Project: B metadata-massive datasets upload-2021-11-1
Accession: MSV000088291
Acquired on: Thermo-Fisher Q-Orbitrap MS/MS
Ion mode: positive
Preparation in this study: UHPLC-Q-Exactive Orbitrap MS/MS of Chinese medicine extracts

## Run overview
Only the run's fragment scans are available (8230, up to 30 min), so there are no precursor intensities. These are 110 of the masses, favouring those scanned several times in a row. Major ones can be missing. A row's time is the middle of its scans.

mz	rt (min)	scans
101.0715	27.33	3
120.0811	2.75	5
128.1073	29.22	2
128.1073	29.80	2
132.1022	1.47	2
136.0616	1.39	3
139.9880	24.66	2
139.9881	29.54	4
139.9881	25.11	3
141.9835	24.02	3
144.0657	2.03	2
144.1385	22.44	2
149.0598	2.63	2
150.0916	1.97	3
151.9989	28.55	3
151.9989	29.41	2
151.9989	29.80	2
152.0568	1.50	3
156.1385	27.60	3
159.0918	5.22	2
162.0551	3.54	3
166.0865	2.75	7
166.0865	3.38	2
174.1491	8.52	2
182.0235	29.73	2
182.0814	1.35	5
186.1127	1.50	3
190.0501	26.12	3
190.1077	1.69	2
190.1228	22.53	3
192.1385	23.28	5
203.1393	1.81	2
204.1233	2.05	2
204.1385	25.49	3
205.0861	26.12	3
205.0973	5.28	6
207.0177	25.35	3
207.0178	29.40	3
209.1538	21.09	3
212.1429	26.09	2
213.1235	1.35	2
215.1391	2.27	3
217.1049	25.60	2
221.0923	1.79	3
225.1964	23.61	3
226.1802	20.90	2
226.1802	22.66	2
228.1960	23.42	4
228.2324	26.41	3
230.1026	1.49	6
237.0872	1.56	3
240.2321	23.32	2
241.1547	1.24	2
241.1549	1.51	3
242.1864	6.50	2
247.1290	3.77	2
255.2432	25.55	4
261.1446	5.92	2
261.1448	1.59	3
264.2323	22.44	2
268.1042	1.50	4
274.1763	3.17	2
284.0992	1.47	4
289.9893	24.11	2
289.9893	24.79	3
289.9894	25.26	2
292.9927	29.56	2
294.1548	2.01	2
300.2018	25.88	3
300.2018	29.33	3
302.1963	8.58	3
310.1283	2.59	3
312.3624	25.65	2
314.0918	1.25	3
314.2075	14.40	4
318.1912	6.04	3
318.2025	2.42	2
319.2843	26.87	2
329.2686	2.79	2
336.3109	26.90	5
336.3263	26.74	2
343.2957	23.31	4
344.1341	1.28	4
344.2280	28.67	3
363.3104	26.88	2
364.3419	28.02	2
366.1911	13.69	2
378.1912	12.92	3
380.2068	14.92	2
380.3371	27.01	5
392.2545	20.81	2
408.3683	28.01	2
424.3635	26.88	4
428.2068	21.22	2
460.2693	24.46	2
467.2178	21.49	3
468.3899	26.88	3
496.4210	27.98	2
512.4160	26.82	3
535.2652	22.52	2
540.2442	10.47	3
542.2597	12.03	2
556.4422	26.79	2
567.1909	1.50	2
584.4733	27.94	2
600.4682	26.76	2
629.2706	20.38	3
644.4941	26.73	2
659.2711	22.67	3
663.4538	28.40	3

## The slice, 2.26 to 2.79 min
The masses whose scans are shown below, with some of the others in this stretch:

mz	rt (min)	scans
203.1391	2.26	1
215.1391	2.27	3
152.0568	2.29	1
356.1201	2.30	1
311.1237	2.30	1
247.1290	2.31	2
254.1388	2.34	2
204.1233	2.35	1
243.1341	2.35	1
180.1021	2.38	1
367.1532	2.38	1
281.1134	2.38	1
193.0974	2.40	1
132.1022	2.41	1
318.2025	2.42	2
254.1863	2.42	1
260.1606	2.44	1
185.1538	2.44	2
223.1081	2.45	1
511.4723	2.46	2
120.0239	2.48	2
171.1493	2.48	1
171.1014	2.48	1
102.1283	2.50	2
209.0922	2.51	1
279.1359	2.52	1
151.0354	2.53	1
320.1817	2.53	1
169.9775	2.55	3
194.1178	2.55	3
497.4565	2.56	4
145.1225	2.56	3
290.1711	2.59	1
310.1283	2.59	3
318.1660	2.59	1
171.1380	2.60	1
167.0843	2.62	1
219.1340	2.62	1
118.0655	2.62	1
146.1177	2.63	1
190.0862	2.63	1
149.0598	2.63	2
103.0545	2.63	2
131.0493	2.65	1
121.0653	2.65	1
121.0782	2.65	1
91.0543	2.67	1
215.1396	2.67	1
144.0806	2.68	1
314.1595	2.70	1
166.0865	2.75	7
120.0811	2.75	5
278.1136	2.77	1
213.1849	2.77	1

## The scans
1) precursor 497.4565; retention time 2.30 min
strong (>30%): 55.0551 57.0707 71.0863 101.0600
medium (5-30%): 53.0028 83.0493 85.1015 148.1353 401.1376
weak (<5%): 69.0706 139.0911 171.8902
Best ion formula, uncertain: C31H61O4+. Likely class: Fatty Acyls.
Annotated peaks: 53.0028 C3HO+; 55.0551 C4H7+; 57.0707 C4H9+; 69.0706 C5H9+; 71.0863 C5H11+; 83.0493 C5H7O+; 85.1015 C6H13+; 101.0600 C5H9O2+

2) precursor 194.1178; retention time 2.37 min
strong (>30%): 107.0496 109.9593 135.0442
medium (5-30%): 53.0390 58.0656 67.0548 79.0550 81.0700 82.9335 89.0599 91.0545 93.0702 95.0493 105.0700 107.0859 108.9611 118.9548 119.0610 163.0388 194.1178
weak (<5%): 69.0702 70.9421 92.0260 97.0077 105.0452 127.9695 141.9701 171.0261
C11H16NO2+; most likely C11H15NO2 as [M+H]+. No structure assigned.
Annotated peaks: 53.0390 C4H5+; 58.0656 C3H8N+; 67.0548 C5H7+; 69.0702 C5H9+; 79.0550 C6H7+; 81.0700 C6H9+; 91.0545 C7H7+; 93.0702 C7H9+; 95.0493 C6H7O+; 105.0700 C8H9+; 107.0496 C7H7O+; 107.0859 C8H11+; 135.0442 C8H7O2+; 194.1178 precursor

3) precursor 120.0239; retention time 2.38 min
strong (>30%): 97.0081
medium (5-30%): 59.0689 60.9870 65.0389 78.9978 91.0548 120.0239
Not annotated.

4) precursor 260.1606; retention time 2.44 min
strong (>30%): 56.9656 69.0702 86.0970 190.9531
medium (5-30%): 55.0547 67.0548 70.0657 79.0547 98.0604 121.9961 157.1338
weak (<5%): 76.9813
Best ion formula, uncertain: C11H22N3O4+. Another ion of the same compound would help confirm this.
Annotated peaks: 55.0547 C4H7+; 67.0548 C5H7+; 69.0702 C5H9+; 70.0657 C4H8N+; 79.0547 C6H7+; 86.0970 C5H12N+; 98.0604 C5H8NO+; 157.1338 C8H17N2O+

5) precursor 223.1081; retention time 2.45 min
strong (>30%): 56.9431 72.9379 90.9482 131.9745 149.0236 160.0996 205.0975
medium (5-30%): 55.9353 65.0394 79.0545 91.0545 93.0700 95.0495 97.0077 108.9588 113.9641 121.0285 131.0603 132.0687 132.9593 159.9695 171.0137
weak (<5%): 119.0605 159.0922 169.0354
Mass differences fit H2O to 205.0975. Low-mass fragments fit 131.0603 C8H7N2+, 95.0495 C6H7O+, 93.0700 C7H9+, 91.0545 C7H7+, 79.0545 C6H7+.

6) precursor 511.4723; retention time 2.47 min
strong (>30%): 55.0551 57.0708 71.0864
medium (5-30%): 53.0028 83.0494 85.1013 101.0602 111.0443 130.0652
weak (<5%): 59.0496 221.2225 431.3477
Best ion formula, uncertain: C32H63O4+. Likely class: Fatty Acyls.
Annotated peaks: 53.0028 C3HO+; 55.0551 C4H7+; 57.0708 C4H9+; 59.0496 C3H7O+; 71.0864 C5H11+; 83.0494 C5H7O+; 85.1013 C6H13+; 101.0602 C5H9O2+; 111.0443 C6H7O2+

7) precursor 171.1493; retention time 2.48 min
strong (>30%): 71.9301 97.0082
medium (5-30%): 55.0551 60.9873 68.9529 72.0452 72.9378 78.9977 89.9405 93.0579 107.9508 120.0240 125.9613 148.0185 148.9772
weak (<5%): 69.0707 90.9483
Best ion formula, uncertain: C9H19N2O+. This spectrum alone may not be enough to confirm it. Some main peaks are unassigned, so the spectrum may be mixed.

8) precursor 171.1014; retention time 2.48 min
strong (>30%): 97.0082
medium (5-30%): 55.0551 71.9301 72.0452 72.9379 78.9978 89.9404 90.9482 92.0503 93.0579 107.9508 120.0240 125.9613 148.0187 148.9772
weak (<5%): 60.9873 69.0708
Best ion formula, uncertain: C9H15O3+. This spectrum alone may not be enough to confirm it. Some main peaks are unassigned, so the spectrum may be mixed.

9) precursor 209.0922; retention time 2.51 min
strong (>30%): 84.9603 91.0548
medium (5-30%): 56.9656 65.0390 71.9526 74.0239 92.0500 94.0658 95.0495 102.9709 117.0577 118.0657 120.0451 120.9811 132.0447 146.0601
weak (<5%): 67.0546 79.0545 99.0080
The ion is C10H13N2O3+. Some main peaks are unassigned, so the spectrum may be mixed.

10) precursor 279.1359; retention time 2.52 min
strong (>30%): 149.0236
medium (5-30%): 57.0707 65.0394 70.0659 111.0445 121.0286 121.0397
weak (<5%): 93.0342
Low-mass fragments fit 121.0397 C6H5N2O+, 111.0445 C6H7O2+.

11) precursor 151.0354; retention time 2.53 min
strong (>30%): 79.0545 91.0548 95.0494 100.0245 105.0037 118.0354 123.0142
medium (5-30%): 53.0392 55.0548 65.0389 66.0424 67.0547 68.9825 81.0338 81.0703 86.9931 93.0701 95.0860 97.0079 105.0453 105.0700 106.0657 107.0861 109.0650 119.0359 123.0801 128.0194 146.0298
Low-mass fragments fit 95.0494 C6H7O+, 81.0338 C5H5O+, 79.0545 C6H7+, 67.0547 C5H7+, 65.0389 C5H5+, 55.0548 C4H7+, 53.0392 C4H5+.

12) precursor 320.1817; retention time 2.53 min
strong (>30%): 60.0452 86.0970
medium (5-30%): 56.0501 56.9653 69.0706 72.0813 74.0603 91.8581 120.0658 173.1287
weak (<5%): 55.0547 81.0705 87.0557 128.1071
C13H26N3O6+; most likely C13H25N3O6 as [M+H]+. No structure assigned.
Annotated peaks: 55.0547 C4H7+; 56.0501 C3H6N+; 60.0452 C2H6NO+; 69.0706 C5H9+; 72.0813 C4H10N+; 74.0603 C3H8NO+; 81.0705 C6H9+; 86.0970 C5H12N+; 87.0557 C3H7N2O+; 120.0658 C4H10NO3+; 128.1071 C7H14NO+; 173.1287 C8H17N2O2+

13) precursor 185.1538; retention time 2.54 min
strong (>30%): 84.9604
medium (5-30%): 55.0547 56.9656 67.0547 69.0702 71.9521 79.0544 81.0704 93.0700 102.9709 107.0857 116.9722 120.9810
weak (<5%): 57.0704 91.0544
C11H21O2+; most likely C11H20O2 as [M+H]+. No structure assigned. Some main peaks are unassigned, so the spectrum may be mixed.

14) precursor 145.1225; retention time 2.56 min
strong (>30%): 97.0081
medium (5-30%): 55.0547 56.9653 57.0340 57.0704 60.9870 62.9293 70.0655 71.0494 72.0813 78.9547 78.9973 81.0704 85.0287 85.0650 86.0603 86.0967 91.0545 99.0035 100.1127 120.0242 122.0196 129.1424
Low-mass fragments fit 100.1127 C6H14N+, 86.0967 C5H12N+, 86.0603 C4H8NO+, 85.0650 C5H9O+, 72.0813 C4H10N+, 71.0494 C4H7O+, 70.0655 C4H8N+, 57.0704 C4H9+, 57.0340 C3H5O+, 55.0547 C4H7+.

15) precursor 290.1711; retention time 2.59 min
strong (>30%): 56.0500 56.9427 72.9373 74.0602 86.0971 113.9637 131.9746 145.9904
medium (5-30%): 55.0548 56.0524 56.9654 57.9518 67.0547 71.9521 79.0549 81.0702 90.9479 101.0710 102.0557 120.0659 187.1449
C12H24N3O5+; most likely C12H23N3O5 as [M+H]+. No structure assigned.
Annotated peaks: 55.0548 C4H7+; 56.0500 C3H6N+; 67.0547 C5H7+; 74.0602 C3H8NO+; 79.0549 C6H7+; 81.0702 C6H9+; 86.0971 C5H12N+; 101.0710 C4H9N2O+; 102.0557 C4H8NO2+; 120.0659 C4H10NO3+; 187.1449 C9H19N2O2+

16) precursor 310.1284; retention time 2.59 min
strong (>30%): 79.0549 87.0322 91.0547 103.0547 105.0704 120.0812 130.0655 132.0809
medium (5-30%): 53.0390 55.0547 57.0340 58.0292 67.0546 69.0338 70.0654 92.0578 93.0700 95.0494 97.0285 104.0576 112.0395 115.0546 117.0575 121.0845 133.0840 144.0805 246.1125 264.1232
The ion is C15H20NO6+.
Annotated peaks: 53.0390 C4H5+; 55.0547 C4H7+; 57.0340 C3H5O+; 58.0292 C2H4NO+; 67.0546 C5H7+; 69.0338 C4H5O+; 70.0654 C4H8N+; 79.0549 C6H7+; 91.0547 C7H7+; 93.0700 C7H9+; 95.0494 C6H7O+; 97.0285 C5H5O2+; 103.0547 C8H7+; 105.0704 C8H9+; 112.0395 C5H6NO2+; 115.0546 C9H7+; 117.0575 C8H7N+•; 120.0812 C8H10N+; 130.0655 C9H8N+; 132.0809 C9H10N+; 144.0805 C10H10N+; 246.1125 C14H16NO3+; 264.1232 C14H18NO4+

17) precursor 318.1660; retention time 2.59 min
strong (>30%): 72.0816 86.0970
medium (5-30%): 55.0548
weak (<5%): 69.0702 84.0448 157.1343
Best ion formula, uncertain: C13H24N3O6+. This spectrum alone may not be enough to confirm it.
Annotated peaks: 55.0548 C4H7+; 69.0702 C5H9+; 72.0816 C4H10N+; 84.0448 C4H6NO+; 86.0970 C5H12N+; 157.1343 C8H17N2O+

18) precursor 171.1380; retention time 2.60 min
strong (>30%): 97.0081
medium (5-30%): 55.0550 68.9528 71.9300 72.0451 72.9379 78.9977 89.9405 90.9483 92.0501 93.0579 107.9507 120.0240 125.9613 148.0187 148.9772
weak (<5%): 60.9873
C10H19O2+; most likely C10H18O2 as [M+H]+. No structure assigned. Some main peaks are unassigned, so the spectrum may be mixed.

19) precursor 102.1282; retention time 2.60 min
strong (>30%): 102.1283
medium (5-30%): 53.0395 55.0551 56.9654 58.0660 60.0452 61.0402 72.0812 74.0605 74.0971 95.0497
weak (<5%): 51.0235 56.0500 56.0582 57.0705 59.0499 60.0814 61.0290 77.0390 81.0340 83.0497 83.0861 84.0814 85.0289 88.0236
[M+H]+ of C6H15N; best candidate, uncertain: Triethylamine, CCN(CC)CC.

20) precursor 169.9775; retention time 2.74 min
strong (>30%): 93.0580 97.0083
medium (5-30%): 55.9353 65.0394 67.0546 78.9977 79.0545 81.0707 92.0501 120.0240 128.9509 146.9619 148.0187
No confident match or formula.

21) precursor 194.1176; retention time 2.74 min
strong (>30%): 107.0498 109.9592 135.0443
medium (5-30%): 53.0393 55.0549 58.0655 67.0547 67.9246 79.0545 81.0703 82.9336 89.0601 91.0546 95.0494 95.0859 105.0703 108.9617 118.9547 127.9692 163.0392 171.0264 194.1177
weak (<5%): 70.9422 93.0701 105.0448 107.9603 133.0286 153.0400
C11H16NO2+; most likely C11H15NO2 as [M+H]+. No structure assigned.
Annotated peaks: 53.0393 C4H5+; 55.0549 C4H7+; 58.0655 C3H8N+; 67.0547 C5H7+; 79.0545 C6H7+; 81.0703 C6H9+; 91.0546 C7H7+; 93.0701 C7H9+; 95.0494 C6H7O+; 95.0859 C7H11+; 105.0703 C8H9+; 107.0498 C7H7O+; 135.0443 C8H7O2+; 194.1177 precursor

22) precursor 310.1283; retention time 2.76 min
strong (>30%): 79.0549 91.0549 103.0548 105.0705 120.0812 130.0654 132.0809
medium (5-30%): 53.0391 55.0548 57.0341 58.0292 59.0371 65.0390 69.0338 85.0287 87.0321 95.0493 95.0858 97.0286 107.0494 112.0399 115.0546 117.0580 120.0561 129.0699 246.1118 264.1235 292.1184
The ion is C15H20NO6+.
Annotated peaks: 53.0391 C4H5+; 55.0548 C4H7+; 57.0341 C3H5O+; 58.0292 C2H4NO+; 65.0390 C5H5+; 69.0338 C4H5O+; 79.0549 C6H7+; 85.0287 C4H5O2+; 91.0549 C7H7+; 95.0493 C6H7O+; 95.0858 C7H11+; 97.0286 C5H5O2+; 103.0548 C8H7+; 105.0705 C8H9+; 107.0494 C7H7O+; 112.0399 C5H6NO2+; 115.0546 C9H7+; 117.0580 C8H7N+•; 120.0812 C8H10N+; 129.0699 C10H9+; 130.0654 C9H8N+; 132.0809 C9H10N+; 264.1235 C14H18NO4+; 292.1184 C15H18NO5+

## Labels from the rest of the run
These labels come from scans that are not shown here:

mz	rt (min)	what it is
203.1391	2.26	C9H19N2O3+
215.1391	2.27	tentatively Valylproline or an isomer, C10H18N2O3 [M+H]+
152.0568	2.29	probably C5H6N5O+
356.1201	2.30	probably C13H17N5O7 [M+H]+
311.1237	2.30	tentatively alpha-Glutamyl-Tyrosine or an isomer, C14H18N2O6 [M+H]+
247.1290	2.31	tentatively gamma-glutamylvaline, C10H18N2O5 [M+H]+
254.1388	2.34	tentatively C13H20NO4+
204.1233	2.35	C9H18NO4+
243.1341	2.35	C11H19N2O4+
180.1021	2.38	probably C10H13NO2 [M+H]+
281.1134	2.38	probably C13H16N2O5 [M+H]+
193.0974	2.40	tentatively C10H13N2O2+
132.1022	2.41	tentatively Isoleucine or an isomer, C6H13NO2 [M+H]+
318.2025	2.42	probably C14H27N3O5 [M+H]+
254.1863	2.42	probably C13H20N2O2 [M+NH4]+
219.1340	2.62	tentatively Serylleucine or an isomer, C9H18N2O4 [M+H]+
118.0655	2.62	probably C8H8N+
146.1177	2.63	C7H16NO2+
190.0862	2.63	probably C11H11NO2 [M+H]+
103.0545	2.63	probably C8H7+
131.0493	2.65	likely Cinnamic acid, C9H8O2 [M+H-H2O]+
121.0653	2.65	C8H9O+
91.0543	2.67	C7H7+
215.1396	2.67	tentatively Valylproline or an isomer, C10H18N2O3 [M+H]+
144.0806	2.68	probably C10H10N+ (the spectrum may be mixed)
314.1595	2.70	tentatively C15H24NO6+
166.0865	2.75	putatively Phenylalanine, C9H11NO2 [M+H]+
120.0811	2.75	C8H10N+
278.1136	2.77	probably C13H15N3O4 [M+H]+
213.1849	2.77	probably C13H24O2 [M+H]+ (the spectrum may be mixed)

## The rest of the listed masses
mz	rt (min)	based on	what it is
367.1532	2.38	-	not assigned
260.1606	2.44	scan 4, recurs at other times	tentatively C11H22N3O4+ (perhaps background, or a peak's tail)
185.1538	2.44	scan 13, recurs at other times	probably C11H20O2 [M+H]+ (the spectrum may be mixed) (perhaps background, or a peak's tail)
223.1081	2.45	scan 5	not assigned
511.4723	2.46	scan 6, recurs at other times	tentatively C32H63O4+ (perhaps background, or a peak's tail)
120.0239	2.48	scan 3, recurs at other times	not assigned (perhaps background, or a peak's tail)
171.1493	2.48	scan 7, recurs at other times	tentatively C9H19N2O+ (the spectrum may be mixed) (perhaps background, or a peak's tail)
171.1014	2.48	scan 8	tentatively C9H15O3+ (the spectrum may be mixed)
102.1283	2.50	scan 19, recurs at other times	tentatively Triethylamine, C6H15N [M+H]+, usually a lab contaminant (perhaps background, or a peak's tail)
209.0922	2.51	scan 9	probably C10H13N2O3+ (the spectrum may be mixed)
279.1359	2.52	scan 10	not assigned
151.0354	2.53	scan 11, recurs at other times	not assigned (perhaps background, or a peak's tail)
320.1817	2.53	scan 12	probably C13H25N3O6 [M+H]+
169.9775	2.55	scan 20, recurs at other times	not assigned (perhaps background, or a peak's tail)
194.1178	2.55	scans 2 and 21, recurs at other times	probably C11H15NO2 [M+H]+ (perhaps background, or a peak's tail)
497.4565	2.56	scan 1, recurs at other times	tentatively C31H61O4+ (perhaps background, or a peak's tail)
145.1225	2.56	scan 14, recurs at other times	not assigned (perhaps background, or a peak's tail)
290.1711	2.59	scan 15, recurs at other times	probably C12H23N3O5 [M+H]+ (perhaps background, or a peak's tail)
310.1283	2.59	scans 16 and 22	C15H20NO6+
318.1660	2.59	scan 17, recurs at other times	tentatively C13H24N3O6+ (perhaps background, or a peak's tail)
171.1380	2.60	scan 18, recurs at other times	probably C10H18O2 [M+H]+ (the spectrum may be mixed) (perhaps background, or a peak's tail)
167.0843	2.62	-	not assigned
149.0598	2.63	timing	probably [M+H]+ of the molecule that gives 131.0493 (likely Cinnamic acid)
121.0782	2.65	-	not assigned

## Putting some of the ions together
- At 2.65 min, 2 masses probably come from one molecule, likely Cinnamic acid (C9H8O2): 131.0493 [M+H-H2O]+ and 149.0598 [M+H]+.